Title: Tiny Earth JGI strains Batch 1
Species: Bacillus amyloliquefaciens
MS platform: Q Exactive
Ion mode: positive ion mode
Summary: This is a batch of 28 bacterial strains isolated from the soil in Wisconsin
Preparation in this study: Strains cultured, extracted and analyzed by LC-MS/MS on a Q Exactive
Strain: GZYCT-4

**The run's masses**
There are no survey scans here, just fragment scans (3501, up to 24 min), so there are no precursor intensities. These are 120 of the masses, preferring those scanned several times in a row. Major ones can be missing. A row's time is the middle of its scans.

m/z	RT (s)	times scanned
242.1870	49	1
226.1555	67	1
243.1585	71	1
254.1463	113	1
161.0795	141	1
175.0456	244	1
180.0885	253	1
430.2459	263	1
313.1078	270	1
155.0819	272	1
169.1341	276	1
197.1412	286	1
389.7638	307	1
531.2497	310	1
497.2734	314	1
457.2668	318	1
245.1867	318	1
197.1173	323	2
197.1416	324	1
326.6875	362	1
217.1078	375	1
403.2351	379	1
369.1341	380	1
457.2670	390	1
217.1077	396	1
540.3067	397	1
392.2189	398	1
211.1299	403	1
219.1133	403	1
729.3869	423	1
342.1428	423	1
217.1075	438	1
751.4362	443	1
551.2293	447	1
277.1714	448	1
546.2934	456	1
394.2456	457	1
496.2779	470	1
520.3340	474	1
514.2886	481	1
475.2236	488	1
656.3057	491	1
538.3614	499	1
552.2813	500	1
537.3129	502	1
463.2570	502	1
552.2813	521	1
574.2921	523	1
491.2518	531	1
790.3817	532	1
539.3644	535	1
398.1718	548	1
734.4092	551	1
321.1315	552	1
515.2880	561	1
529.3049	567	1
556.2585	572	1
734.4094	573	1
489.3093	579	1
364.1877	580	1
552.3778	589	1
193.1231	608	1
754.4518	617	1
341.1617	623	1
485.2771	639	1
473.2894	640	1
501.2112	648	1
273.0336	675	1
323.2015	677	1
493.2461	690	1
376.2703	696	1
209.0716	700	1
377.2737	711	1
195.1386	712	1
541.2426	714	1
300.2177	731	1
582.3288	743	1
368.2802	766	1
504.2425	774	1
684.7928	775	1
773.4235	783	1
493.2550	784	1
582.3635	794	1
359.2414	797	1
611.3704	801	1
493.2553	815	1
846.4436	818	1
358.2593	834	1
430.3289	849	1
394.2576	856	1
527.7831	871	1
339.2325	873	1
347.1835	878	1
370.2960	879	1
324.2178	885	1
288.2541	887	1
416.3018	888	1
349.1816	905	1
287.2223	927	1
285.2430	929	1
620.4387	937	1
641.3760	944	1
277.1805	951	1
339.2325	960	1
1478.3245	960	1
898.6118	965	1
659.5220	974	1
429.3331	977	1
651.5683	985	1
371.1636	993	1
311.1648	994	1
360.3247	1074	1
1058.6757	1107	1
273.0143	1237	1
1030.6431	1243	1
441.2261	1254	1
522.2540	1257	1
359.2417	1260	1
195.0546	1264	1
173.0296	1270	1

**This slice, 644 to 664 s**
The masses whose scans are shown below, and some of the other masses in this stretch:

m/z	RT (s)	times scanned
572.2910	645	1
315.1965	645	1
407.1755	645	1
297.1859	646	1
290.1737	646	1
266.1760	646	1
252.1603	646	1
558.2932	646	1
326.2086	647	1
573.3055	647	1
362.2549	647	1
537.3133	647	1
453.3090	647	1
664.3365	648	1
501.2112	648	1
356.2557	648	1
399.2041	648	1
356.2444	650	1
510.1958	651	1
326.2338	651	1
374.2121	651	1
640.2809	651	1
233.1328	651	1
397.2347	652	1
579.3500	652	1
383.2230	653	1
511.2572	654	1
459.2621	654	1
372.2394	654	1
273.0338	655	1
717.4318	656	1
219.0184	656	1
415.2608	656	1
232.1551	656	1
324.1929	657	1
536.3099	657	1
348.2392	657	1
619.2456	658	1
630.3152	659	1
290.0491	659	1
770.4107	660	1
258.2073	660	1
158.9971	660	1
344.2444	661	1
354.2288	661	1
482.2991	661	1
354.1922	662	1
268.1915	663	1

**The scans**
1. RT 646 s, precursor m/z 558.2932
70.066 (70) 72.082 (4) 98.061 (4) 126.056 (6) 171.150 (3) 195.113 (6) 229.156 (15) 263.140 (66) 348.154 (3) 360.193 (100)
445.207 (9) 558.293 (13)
C28H40N5O7+; most likely C28H39N5O7 as [M+H]+. No structure assigned. (p = 0.97).
Peak formulas, by exact mass: m/z 558.293 C28H40N5O7+ precursor; m/z 360.193 C19H26N3O4+ (C9H14N2O3 lost); m/z 263.140 C14H19N2O3+; m/z 229.156 C11H21N2O3+; m/z 195.113 C10H15N2O2+; m/z 126.056 C6H8NO2+; m/z 72.082 C4H10N+; m/z 70.066 C4H8N+

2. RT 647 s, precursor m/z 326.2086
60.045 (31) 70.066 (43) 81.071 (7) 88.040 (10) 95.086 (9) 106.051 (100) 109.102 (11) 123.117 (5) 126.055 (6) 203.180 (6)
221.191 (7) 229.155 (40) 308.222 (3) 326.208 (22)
C16H28N3O4+; most likely C16H27N3O4 as [M+H]+. No structure assigned. (p = 0.99). Likely class: Polypeptides.
Peak formulas, by exact mass: m/z 326.208 C16H28N3O4+ precursor; m/z 229.155 C11H21N2O3+ (C5H7NO lost); m/z 221.191 C15H25O+ (CH3N3O3 lost); m/z 203.180 C15H23+ (CH5N3O4 lost); m/z 126.055 C6H8NO2+; m/z 123.117 C9H15+; m/z 109.102 C8H13+; m/z 106.051 C3H8NO3+; m/z 95.086 C7H11+; m/z 88.040 C3H6NO2+; m/z 81.071 C6H9+; m/z 70.066 C4H8N+; m/z 60.045 C2H6NO+

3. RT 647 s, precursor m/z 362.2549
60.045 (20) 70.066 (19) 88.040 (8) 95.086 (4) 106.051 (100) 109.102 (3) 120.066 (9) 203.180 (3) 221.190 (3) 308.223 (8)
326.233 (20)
Level 3: related to the [M+H]+ ion of 3-hydroxyhexadecanoyl serine, CCCCCCCCCCCCCC(O)CC(=O)NC(CO)C(=O)O, with +O -CH2 (+1.9793 Da). So [M+H]+ of C18H35NO6. The link is tentative.
Peak formulas, by exact mass: m/z 326.233 C18H32NO4+ (2 H2O lost); m/z 221.190 C15H25O+; m/z 109.102 C8H13+; m/z 106.051 C3H8NO3+; m/z 95.086 C7H11+; m/z 88.040 C3H6NO2+; m/z 60.045 C2H6NO+

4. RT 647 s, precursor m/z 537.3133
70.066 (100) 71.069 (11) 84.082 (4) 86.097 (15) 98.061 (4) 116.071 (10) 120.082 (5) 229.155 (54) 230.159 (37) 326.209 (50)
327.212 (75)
Best ion formula, uncertain: C26H42N5O7+. The selected precursor is its M+1 isotope peak. (p = 0.61)

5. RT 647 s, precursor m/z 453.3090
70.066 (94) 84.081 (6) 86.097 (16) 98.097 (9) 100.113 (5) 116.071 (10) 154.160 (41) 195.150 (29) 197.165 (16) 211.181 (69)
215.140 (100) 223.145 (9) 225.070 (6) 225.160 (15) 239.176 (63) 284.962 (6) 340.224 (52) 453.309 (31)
C23H41N4O5+; most likely C23H40N4O5 as [M+H]+. No structure assigned. (p = 0.92).
Peak formulas, by exact mass: m/z 453.309 C23H41N4O5+ precursor; m/z 340.224 C17H30N3O4+ (C6H11NO lost); m/z 239.176 C13H23N2O2+; m/z 225.160 C12H21N2O2+; m/z 223.145 C12H19N2O2+; m/z 215.140 C10H19N2O3+; m/z 211.181 C12H23N2O+; m/z 197.165 C11H21N2O+; m/z 195.150 C11H19N2O+; m/z 154.160 C10H20N+; m/z 116.071 C5H10NO2+; m/z 100.113 C6H14N+; m/z 98.097 C6H12N+; m/z 86.097 C5H12N+; m/z 84.081 C5H10N+; m/z 70.066 C4H8N+

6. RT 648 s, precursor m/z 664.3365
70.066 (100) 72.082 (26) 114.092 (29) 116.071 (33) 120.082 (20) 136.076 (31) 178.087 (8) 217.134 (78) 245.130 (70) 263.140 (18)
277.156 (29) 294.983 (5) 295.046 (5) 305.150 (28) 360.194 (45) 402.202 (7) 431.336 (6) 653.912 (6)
C35H46N5O8+; most likely C35H45N5O8 as [M+H]+. No structure assigned. (p = 0.96). Likely class: Carboxylic acids and derivatives.
Structure candidates for C35H45N5O8 [M+H]+, most likely first: CC(=O)NC(C(=O)NC(Cc1ccc(O)cc1)C(=O)N1CCCC1C(=O)NC(Cc1ccccc1)C(=O)N1CCCC1C(=O)O)C(C)C (in silico) (0.13); none of these (0.87)
Peak formulas, by exact mass: m/z 360.194 C19H26N3O4+; m/z 305.150 C16H21N2O4+; m/z 295.046 C13H11O8+; m/z 277.156 C15H21N2O3+; m/z 263.140 C14H19N2O3+; m/z 245.130 C14H17N2O2+; m/z 217.134 C13H17N2O+; m/z 178.087 C10H12NO2+; m/z 136.076 C8H10NO+; m/z 120.082 C8H10N+; m/z 116.071 C5H10NO2+; m/z 114.092 C6H12NO+; m/z 72.082 C4H10N+; m/z 70.066 C4H8N+

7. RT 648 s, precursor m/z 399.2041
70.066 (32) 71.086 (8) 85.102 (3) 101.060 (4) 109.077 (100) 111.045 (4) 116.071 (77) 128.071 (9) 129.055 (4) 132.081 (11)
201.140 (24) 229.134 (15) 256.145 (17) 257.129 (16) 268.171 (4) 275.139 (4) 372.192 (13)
C21H27N4O4+; most likely C21H26N4O4 as [M+H]+. No structure assigned. (p = 0.96). Likely class: Carboxylic acids and derivatives.
Structure candidates for C21H26N4O4 [M+H]+, most likely first: N#CCN1CCCC1C(=O)NC(Cc1ccccc1)C(=O)N1CCCC1C(=O)O (in silico) (0.17); none of these (0.83)
Peak formulas, by exact mass: m/z 372.192 C20H26N3O4+ (HCN lost); m/z 257.129 C15H17N2O2+ (C6H10N2O2 lost); m/z 256.145 C15H18N3O+ (C6H9NO3 lost); m/z 229.134 C14H17N2O+ (C7H10N2O3 lost); m/z 201.140 C13H17N2+ (C8H10N2O4 lost); m/z 132.081 C9H10N+; m/z 129.055 C6H9O3+; m/z 128.071 C6H10NO2+; m/z 116.071 C5H10NO2+; m/z 109.077 C6H9N2+; m/z 71.086 C5H11+; m/z 70.066 C4H8N+

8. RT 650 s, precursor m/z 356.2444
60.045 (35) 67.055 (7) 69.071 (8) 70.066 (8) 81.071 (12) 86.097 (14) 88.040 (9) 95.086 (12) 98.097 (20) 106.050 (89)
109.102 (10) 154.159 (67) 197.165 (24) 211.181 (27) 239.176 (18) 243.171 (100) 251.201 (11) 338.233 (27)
By mass alone: 154.159 C10H20N+, 109.102 C8H13+, 106.050 C3H8NO3+, 98.097 C6H12N+, 95.086 C7H11+, 88.040 C3H6NO2+, 86.097 C5H12N+, 81.071 C6H9+. No formula scored well. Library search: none.

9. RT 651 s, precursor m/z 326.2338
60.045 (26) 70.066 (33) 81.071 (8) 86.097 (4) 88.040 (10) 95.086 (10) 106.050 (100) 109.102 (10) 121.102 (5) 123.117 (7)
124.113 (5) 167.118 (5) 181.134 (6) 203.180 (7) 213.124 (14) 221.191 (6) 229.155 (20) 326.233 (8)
Elutes with scan 3, and the two masses fit one molecule, C18H35NO6, as [M+H]+ there and [M+H-2H2O]+ here. So this ion is probably C18H32NO4+.
Peak formulas, by exact mass: m/z 326.233 C18H32NO4+ precursor; m/z 221.191 C15H25O+ (C3H7NO3 lost); m/z 203.180 C15H23+ (C3H9NO4 lost); m/z 124.113 C8H14N+; m/z 123.117 C9H15+; m/z 121.102 C9H13+; m/z 109.102 C8H13+; m/z 106.050 C3H8NO3+; m/z 95.086 C7H11+; m/z 88.040 C3H6NO2+; m/z 86.097 C5H12N+; m/z 81.071 C6H9+; m/z 70.066 C4H8N+; m/z 60.045 C2H6NO+

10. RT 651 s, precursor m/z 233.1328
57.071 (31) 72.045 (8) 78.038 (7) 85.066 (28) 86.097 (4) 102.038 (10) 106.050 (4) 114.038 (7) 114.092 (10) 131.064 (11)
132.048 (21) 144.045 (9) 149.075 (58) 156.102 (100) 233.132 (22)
C10H21N2O2S+; most likely C10H20N2O2S as [M+H]+. No structure assigned. (p = 0.99). Likely class: Carboxylic acids and derivatives.
Structure candidates for C10H20N2O2S [M+H]+, most likely first: CCC(C)C(=O)NCCC(=O)NCCS (in silico) (0.15); none of these (0.85)
Peak formulas, by exact mass: m/z 233.132 C10H21N2O2S+ precursor; m/z 156.102 C8H14NO2+ (C2H7NS lost); m/z 149.075 C5H13N2OS+ (C5H8O lost); m/z 132.048 C5H10NOS+ (C5H11NO lost); m/z 131.064 C5H11N2S+ (C5H10O2 lost); m/z 114.092 C6H12NO+ (C4H9NOS lost); m/z 114.038 C5H8NS+ (C5H13NO2 lost); m/z 102.038 C4H8NS+ (C6H13NO2 lost); m/z 85.066 C5H9O+ (C5H12N2OS lost); m/z 78.038 C2H8NS+ (C8H13NO2 lost); m/z 72.045 C3H6NO+ (C7H15NOS lost); m/z 57.071 C4H9+ (C6H12N2O2S lost)

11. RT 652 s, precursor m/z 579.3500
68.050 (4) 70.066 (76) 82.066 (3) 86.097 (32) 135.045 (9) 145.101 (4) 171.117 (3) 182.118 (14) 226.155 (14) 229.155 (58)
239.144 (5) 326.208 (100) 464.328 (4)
C28H47N6O7+; most likely C28H46N6O7 as [M+H]+. No structure assigned. This scan alone may not settle the call. (p = 0.81).
Peak formulas, by exact mass: m/z 326.208 C16H28N3O4+; m/z 239.144 C17H19O+; m/z 229.155 C11H21N2O3+; m/z 226.155 C11H20N3O2+; m/z 182.118 C10H16NO2+; m/z 135.045 C8H7O2+; m/z 86.097 C5H12N+; m/z 70.066 C4H8N+

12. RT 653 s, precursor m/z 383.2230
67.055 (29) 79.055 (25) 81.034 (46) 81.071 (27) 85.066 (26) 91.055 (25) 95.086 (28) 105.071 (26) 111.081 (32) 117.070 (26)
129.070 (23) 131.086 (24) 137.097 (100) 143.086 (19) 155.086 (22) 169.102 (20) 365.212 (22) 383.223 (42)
Precursor ion composition C24H31O4+; no structure assigned.
Peak formulas, by exact mass: m/z 383.223 C24H31O4+ precursor; m/z 365.212 C24H29O3+ (H2O lost); m/z 169.102 C13H13+; m/z 155.086 C12H11+; m/z 143.086 C11H11+; m/z 137.097 C9H13O+; m/z 131.086 C10H11+; m/z 129.070 C10H9+; m/z 117.070 C9H9+; m/z 111.081 C7H11O+; m/z 105.071 C8H9+; m/z 95.086 C7H11+; m/z 91.055 C7H7+; m/z 85.066 C5H9O+; m/z 81.071 C6H9+; m/z 81.034 C5H5O+; m/z 79.055 C6H7+; m/z 67.055 C5H7+

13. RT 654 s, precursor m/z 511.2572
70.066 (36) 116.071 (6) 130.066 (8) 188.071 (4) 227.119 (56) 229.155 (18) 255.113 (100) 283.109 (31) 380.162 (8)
C27H35N4O6+; most likely C27H34N4O6 as [M+H]+. No structure assigned. (p = 0.96).
Peak formulas, by exact mass: m/z 380.162 C21H22N3O4+ (C6H13NO2 lost); m/z 283.109 C16H15N2O3+; m/z 255.113 C15H15N2O2+; m/z 229.155 C11H21N2O3+; m/z 227.119 C14H15N2O+; m/z 130.066 C9H8N+; m/z 116.071 C5H10NO2+; m/z 70.066 C4H8N+

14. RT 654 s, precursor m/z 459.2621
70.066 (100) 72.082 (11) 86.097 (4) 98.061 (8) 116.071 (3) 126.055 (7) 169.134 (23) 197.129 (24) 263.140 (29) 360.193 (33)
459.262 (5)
C24H35N4O5+; most likely C24H34N4O5 as [M+H]+. No structure assigned. (p = 0.97). Likely class: Polypeptides.
Structure candidates for C24H34N4O5 [M+H]+, most likely first: CC(C)C(N)C(=O)N1CCCC1C(=O)N1CCCC1C(=O)NC(Cc1ccccc1)C(=O)O (in silico) (0.22); none of these (0.78)
Peak formulas, by exact mass: m/z 459.262 C24H35N4O5+ precursor; m/z 360.193 C19H26N3O4+ (C5H9NO lost); m/z 263.140 C14H19N2O3+ (C10H16N2O2 lost); m/z 197.129 C10H17N2O2+; m/z 169.134 C9H17N2O+; m/z 126.055 C6H8NO2+; m/z 98.061 C5H8NO+; m/z 86.097 C5H12N+; m/z 72.082 C4H10N+; m/z 70.066 C4H8N+

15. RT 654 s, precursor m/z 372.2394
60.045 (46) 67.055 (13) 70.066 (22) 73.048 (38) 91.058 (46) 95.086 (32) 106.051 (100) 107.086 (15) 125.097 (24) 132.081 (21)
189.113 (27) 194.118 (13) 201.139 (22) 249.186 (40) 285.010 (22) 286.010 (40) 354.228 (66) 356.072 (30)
C19H34NO6+; most likely C19H33NO6 as [M+H]+. No structure assigned. (p = 0.83).
Peak formulas, by exact mass: m/z 354.228 C19H32NO5+ (H2O lost); m/z 249.186 C16H25O2+ (C3H9NO4 lost); m/z 194.118 C11H16NO2+ (C8H18O4 lost); m/z 189.113 C9H17O4+ (C10H17NO2 lost); m/z 132.081 C9H10N+; m/z 125.097 C8H13O+; m/z 107.086 C8H11+; m/z 106.051 C3H8NO3+; m/z 95.086 C7H11+; m/z 70.066 C4H8N+; m/z 67.055 C5H7+; m/z 60.045 C2H6NO+

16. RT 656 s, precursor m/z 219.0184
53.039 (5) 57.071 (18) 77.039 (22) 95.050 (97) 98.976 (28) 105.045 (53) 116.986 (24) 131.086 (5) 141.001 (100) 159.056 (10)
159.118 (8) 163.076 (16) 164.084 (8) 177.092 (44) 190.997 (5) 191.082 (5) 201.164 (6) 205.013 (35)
By mass alone: 105.045 C6H5N2+. No formula scored well. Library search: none.

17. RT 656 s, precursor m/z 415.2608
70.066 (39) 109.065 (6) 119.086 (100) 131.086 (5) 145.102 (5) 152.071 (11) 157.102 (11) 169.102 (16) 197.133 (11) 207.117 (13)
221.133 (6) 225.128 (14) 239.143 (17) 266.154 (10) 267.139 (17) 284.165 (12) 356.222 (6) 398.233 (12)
By mass alone: 169.102 C13H13+, 157.102 C12H13+, 152.071 C8H10NO2+, 145.102 C11H13+, 119.086 C9H11+, 109.065 C7H9O+. No formula scored well. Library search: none.

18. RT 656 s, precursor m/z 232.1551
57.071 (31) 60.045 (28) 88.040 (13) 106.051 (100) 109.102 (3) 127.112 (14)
Level 2: Ser-C8:0 | C11H21NO4 | [M+H]+ | CCCCCCCC(=O)NC(CO)C(=O)O.
Peak formulas, by exact mass: m/z 127.112 C8H15O+ (C3H7NO3 lost); m/z 109.102 C8H13+ (C3H9NO4 lost); m/z 106.051 C3H8NO3+ (C8H14O lost); m/z 88.040 C3H6NO2+ (C8H16O2 lost); m/z 60.045 C2H6NO+ (C9H16O3 lost); m/z 57.071 C4H9+ (C7H13NO4 lost)

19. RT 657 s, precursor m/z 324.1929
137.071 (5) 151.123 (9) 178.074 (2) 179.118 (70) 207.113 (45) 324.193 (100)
C16H26N3O4+; most likely C16H25N3O4 as [M+H]+. No structure assigned. (p = 0.75). Likely class: Carboxylic acids and derivatives.
Peak formulas, by exact mass: m/z 324.193 C16H26N3O4+ precursor; m/z 207.113 C11H15N2O2+ (C5H11NO2 lost); m/z 179.118 C10H15N2O+ (C6H11NO3 lost); m/z 151.123 C9H15N2+ (C7H11NO4 lost); m/z 137.071 C7H9N2O+ (C9H17NO3 lost)

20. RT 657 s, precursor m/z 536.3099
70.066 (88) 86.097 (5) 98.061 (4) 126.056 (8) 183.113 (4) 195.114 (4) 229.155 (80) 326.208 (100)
C26H42N5O7+; most likely C26H41N5O7 as [M+H]+. No structure assigned. (p = 1.00). Likely class: Polypeptides.
Structure candidates for C26H41N5O7 [M+H]+, most likely first: CC(C)CC(NC(=O)C1CCCN1C(=O)C1CCCN1C(=O)C(NC(=O)C1CCC(=O)N1)C(C)C)C(=O)O (in silico) (0.08); CCC(C)C(NC(=O)C1CCCN1C(=O)C1CCCN1C(=O)C(NC(=O)C1CCC(=O)N1)C(C)C)C(=O)O (in silico) (0.05); none of these (0.87)
Peak formulas, by exact mass: m/z 326.208 C16H28N3O4+; m/z 229.155 C11H21N2O3+; m/z 195.114 C10H15N2O2+; m/z 126.056 C6H8NO2+; m/z 98.061 C5H8NO+; m/z 86.097 C5H12N+; m/z 70.066 C4H8N+

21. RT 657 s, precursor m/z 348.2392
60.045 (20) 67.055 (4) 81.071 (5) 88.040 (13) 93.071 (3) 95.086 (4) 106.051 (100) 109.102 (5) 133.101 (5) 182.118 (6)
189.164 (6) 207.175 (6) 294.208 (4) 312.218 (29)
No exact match. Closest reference: 3-hydroxyundecanoyl serine, CCCCCCCCC(O)CC(=O)NC(CO)C(=O)O ([M+H]+ 290.1962), shifted by +58.0419 (+C3H6O). Likely C17H33NO6, observed as [M+H]+. The formula is firmer than the structure.
Peak formulas, by exact mass: m/z 312.218 C17H30NO4+ (2 H2O lost); m/z 207.175 C14H23O+; m/z 109.102 C8H13+; m/z 106.051 C3H8NO3+; m/z 95.086 C7H11+; m/z 93.071 C7H9+; m/z 88.040 C3H6NO2+; m/z 81.071 C6H9+; m/z 67.055 C5H7+; m/z 60.045 C2H6NO+

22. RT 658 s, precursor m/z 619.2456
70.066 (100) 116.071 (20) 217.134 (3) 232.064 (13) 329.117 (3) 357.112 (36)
C29H39N4O9S+; most likely C29H38N4O9S as [M+H]+. No structure assigned. (p = 0.82). Likely class: Carboxylic acids and derivatives.
Peak formulas, by exact mass: m/z 357.112 C15H21N2O6S+; m/z 116.071 C5H10NO2+; m/z 70.066 C4H8N+

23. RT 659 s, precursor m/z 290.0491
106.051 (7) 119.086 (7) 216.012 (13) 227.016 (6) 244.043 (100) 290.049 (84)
C14H12NO4S+; most likely C14H11NO4S as [M+H]+. No structure assigned. (p = 0.83).
Peak formulas, by exact mass: m/z 290.049 C14H12NO4S+ precursor; m/z 244.043 C13H10NO2S+ (CH2O2 lost); m/z 227.016 C13H7O2S+ (CH5NO2 lost); m/z 216.012 C11H6NO2S+ (C3H6O2 lost)

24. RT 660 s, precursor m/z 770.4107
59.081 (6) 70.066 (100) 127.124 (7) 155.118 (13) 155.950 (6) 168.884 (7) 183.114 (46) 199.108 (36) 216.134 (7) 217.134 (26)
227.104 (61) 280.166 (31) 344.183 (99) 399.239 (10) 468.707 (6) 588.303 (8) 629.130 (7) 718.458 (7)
C38H56N7O10+; most likely C38H55N7O10 as [M+H]+. No structure assigned. (p = 0.91).
Peak formulas, by exact mass: m/z 588.303 C24H42N7O10+ (C14H14 lost); m/z 399.239 C21H35O7+; m/z 344.183 C15H26N3O6+; m/z 280.166 C14H22N3O3+; m/z 227.104 C10H15N2O4+; m/z 217.134 C13H17N2O+; m/z 199.108 C9H15N2O3+; m/z 183.114 C9H15N2O2+; m/z 155.118 C8H15N2O+; m/z 127.124 C7H15N2+; m/z 70.066 C4H8N+

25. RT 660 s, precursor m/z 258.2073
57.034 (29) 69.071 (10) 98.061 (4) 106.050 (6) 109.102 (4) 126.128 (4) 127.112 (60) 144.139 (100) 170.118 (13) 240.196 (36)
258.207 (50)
C14H28NO3+; most likely C14H27NO3 as [M+H]+. No structure assigned. (p = 0.98).
Peak formulas, by exact mass: m/z 258.207 C14H28NO3+ precursor; m/z 240.196 C14H26NO2+ (H2O lost); m/z 170.118 C9H16NO2+ (C5H12O lost); m/z 144.139 C8H18NO+ (C6H10O2 lost); m/z 127.112 C8H15O+ (C6H13NO2 lost); m/z 106.050 C3H8NO3+ (C11H20 lost); m/z 69.071 C5H9+ (C9H19NO3 lost); m/z 57.034 C3H5O+

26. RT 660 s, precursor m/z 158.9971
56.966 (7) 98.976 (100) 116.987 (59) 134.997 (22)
Reads as inorganic or metal-containing ion. (p = 0.80)

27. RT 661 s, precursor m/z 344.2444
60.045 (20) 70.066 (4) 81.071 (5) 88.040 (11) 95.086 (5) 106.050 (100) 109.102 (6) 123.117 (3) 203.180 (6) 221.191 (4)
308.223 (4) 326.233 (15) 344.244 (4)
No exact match. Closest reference: 3-hydroxytetradecanoyl serine, CCCCCCCCCCCC(O)CC(=O)NC(CO)C(=O)O ([M+H]+ 332.2431), shifted by +12.0000 (+C). That gives C18H33NO5 ([M+H]+).
Peak formulas, by exact mass: m/z 344.244 C18H34NO5+ precursor; m/z 326.233 C18H32NO4+ (H2O lost); m/z 308.223 C18H30NO3+ (2 H2O lost); m/z 221.191 C15H25O+ (C3H9NO4 lost); m/z 203.180 C15H23+; m/z 123.117 C9H15+; m/z 109.102 C8H13+; m/z 106.050 C3H8NO3+; m/z 95.086 C7H11+; m/z 88.040 C3H6NO2+; m/z 81.071 C6H9+; m/z 60.045 C2H6NO+

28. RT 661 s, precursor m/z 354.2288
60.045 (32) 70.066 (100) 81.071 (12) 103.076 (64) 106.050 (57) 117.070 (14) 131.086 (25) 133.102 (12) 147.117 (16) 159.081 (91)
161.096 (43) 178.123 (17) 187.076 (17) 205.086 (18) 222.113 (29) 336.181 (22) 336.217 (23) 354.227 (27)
C19H32NO5+; most likely C19H31NO5 as [M+H]+. No structure assigned. (p = 0.91).
Peak formulas, by exact mass: m/z 354.227 C19H32NO5+ precursor; m/z 222.113 C12H16NO3+ (C7H16O2 lost); m/z 187.076 C12H11O2+; m/z 178.123 C11H16NO+ (C8H16O4 lost); m/z 161.096 C11H13O+ (C8H19NO4 lost); m/z 159.081 C11H11O+; m/z 147.117 C11H15+; m/z 133.102 C10H13+; m/z 131.086 C10H11+; m/z 117.070 C9H9+; m/z 106.050 C3H8NO3+; m/z 103.076 C5H11O2+; m/z 81.071 C6H9+; m/z 70.066 C4H8N+; m/z 60.045 C2H6NO+

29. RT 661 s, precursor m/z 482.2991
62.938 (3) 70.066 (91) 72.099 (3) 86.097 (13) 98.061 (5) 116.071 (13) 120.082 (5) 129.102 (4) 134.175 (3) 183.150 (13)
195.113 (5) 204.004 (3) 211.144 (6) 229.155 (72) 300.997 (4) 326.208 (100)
C23H40N5O6+; most likely C23H39N5O6 as [M+H]+. No structure assigned. (p = 0.92). Likely class: Polypeptides. This scan alone may not settle the call.
Peak formulas, by exact mass: m/z 326.208 C16H28N3O4+ (C7H12N2O2 lost); m/z 229.155 C11H21N2O3+; m/z 211.144 C11H19N2O2+; m/z 195.113 C10H15N2O2+; m/z 183.150 C10H19N2O+; m/z 120.082 C8H10N+; m/z 116.071 C5H10NO2+; m/z 98.061 C5H8NO+; m/z 86.097 C5H12N+; m/z 70.066 C4H8N+

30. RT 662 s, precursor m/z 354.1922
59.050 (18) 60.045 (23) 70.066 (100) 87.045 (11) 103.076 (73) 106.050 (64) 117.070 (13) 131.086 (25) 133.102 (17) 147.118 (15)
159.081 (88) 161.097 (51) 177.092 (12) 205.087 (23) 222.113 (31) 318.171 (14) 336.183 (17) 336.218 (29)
Ion formula C18H28NO6+; adduct and structure open. (p = 0.99).
Peak formulas, by exact mass: m/z 318.171 C18H24NO4+ (2 H2O lost); m/z 222.113 C12H16NO3+ (C6H12O3 lost); m/z 205.087 C12H13O3+ (C6H15NO3 lost); m/z 177.092 C11H13O2+ (C7H15NO4 lost); m/z 161.097 C11H13O+ (C7H15NO5 lost); m/z 159.081 C11H11O+ (C7H17NO5 lost); m/z 147.118 C11H15+; m/z 133.102 C10H13+; m/z 131.086 C10H11+; m/z 117.070 C9H9+; m/z 106.050 C3H8NO3+; m/z 103.076 C5H11O2+; m/z 87.045 C4H7O2+; m/z 70.066 C4H8N+; m/z 60.045 C2H6NO+; m/z 59.050 C3H7O+

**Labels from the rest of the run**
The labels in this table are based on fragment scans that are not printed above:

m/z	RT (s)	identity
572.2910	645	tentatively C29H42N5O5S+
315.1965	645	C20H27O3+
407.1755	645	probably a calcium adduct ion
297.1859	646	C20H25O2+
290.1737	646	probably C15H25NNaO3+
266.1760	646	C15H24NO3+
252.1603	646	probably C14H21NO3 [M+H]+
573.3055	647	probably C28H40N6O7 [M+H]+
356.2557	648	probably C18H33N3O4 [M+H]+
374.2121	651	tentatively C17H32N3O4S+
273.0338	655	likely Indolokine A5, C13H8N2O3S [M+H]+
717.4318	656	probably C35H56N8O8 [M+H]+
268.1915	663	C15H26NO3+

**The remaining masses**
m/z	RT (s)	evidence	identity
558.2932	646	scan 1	probably C28H39N5O7 [M+H]+
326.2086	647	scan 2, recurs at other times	probably C16H27N3O4 [M+H]+ (perhaps background, or a peak's tail)
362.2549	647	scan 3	probably C18H35NO6 [M+H]+
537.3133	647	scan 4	perhaps an isotope peak of C26H42N5O7+
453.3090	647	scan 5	probably C23H40N4O5 [M+H]+
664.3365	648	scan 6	probably C35H45N5O8 [M+H]+
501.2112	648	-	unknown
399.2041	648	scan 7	probably C21H26N4O4 [M+H]+
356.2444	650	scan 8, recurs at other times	unknown (perhaps background, or a peak's tail)
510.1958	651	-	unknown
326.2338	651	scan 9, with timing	probably [M+H-2H2O]+ of the molecule that gives 362.2549 (C18H35NO6)
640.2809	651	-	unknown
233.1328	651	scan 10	probably C10H20N2O2S [M+H]+
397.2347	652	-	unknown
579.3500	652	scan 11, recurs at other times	probably C28H46N6O7 [M+H]+ (perhaps background, or a peak's tail)
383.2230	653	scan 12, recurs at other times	C24H31O4+ (perhaps background, or a peak's tail)
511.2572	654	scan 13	probably C27H34N4O6 [M+H]+
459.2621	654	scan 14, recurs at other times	probably C24H34N4O5 [M+H]+ (perhaps background, or a peak's tail)
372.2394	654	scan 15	probably C19H33NO6 [M+H]+
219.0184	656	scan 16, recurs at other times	unknown (perhaps background, or a peak's tail)
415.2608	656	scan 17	unknown
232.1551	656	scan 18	putatively Ser-C8:0, C11H21NO4 [M+H]+
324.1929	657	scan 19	probably C16H25N3O4 [M+H]+
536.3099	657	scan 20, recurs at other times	probably C26H41N5O7 [M+H]+ (perhaps background, or a peak's tail)
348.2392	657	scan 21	probably C17H33NO6 [M+H]+
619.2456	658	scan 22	probably C29H38N4O9S [M+H]+
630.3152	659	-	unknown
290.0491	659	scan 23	probably C14H11NO4S [M+H]+
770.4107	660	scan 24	probably C38H55N7O10 [M+H]+
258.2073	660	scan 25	probably C14H27NO3 [M+H]+
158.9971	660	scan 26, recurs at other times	probably an inorganic or metal-containing ion (perhaps background, or a peak's tail)
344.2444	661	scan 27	probably C18H33NO5 [M+H]+
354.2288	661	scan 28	probably C19H31NO5 [M+H]+
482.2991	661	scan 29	probably C23H39N5O6 [M+H]+
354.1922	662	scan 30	C18H28NO6+

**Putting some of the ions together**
- At 647 s, 2 masses probably come from one molecule, C18H35NO6: 362.2549 [M+H]+ and 326.2338 [M+H-2H2O]+.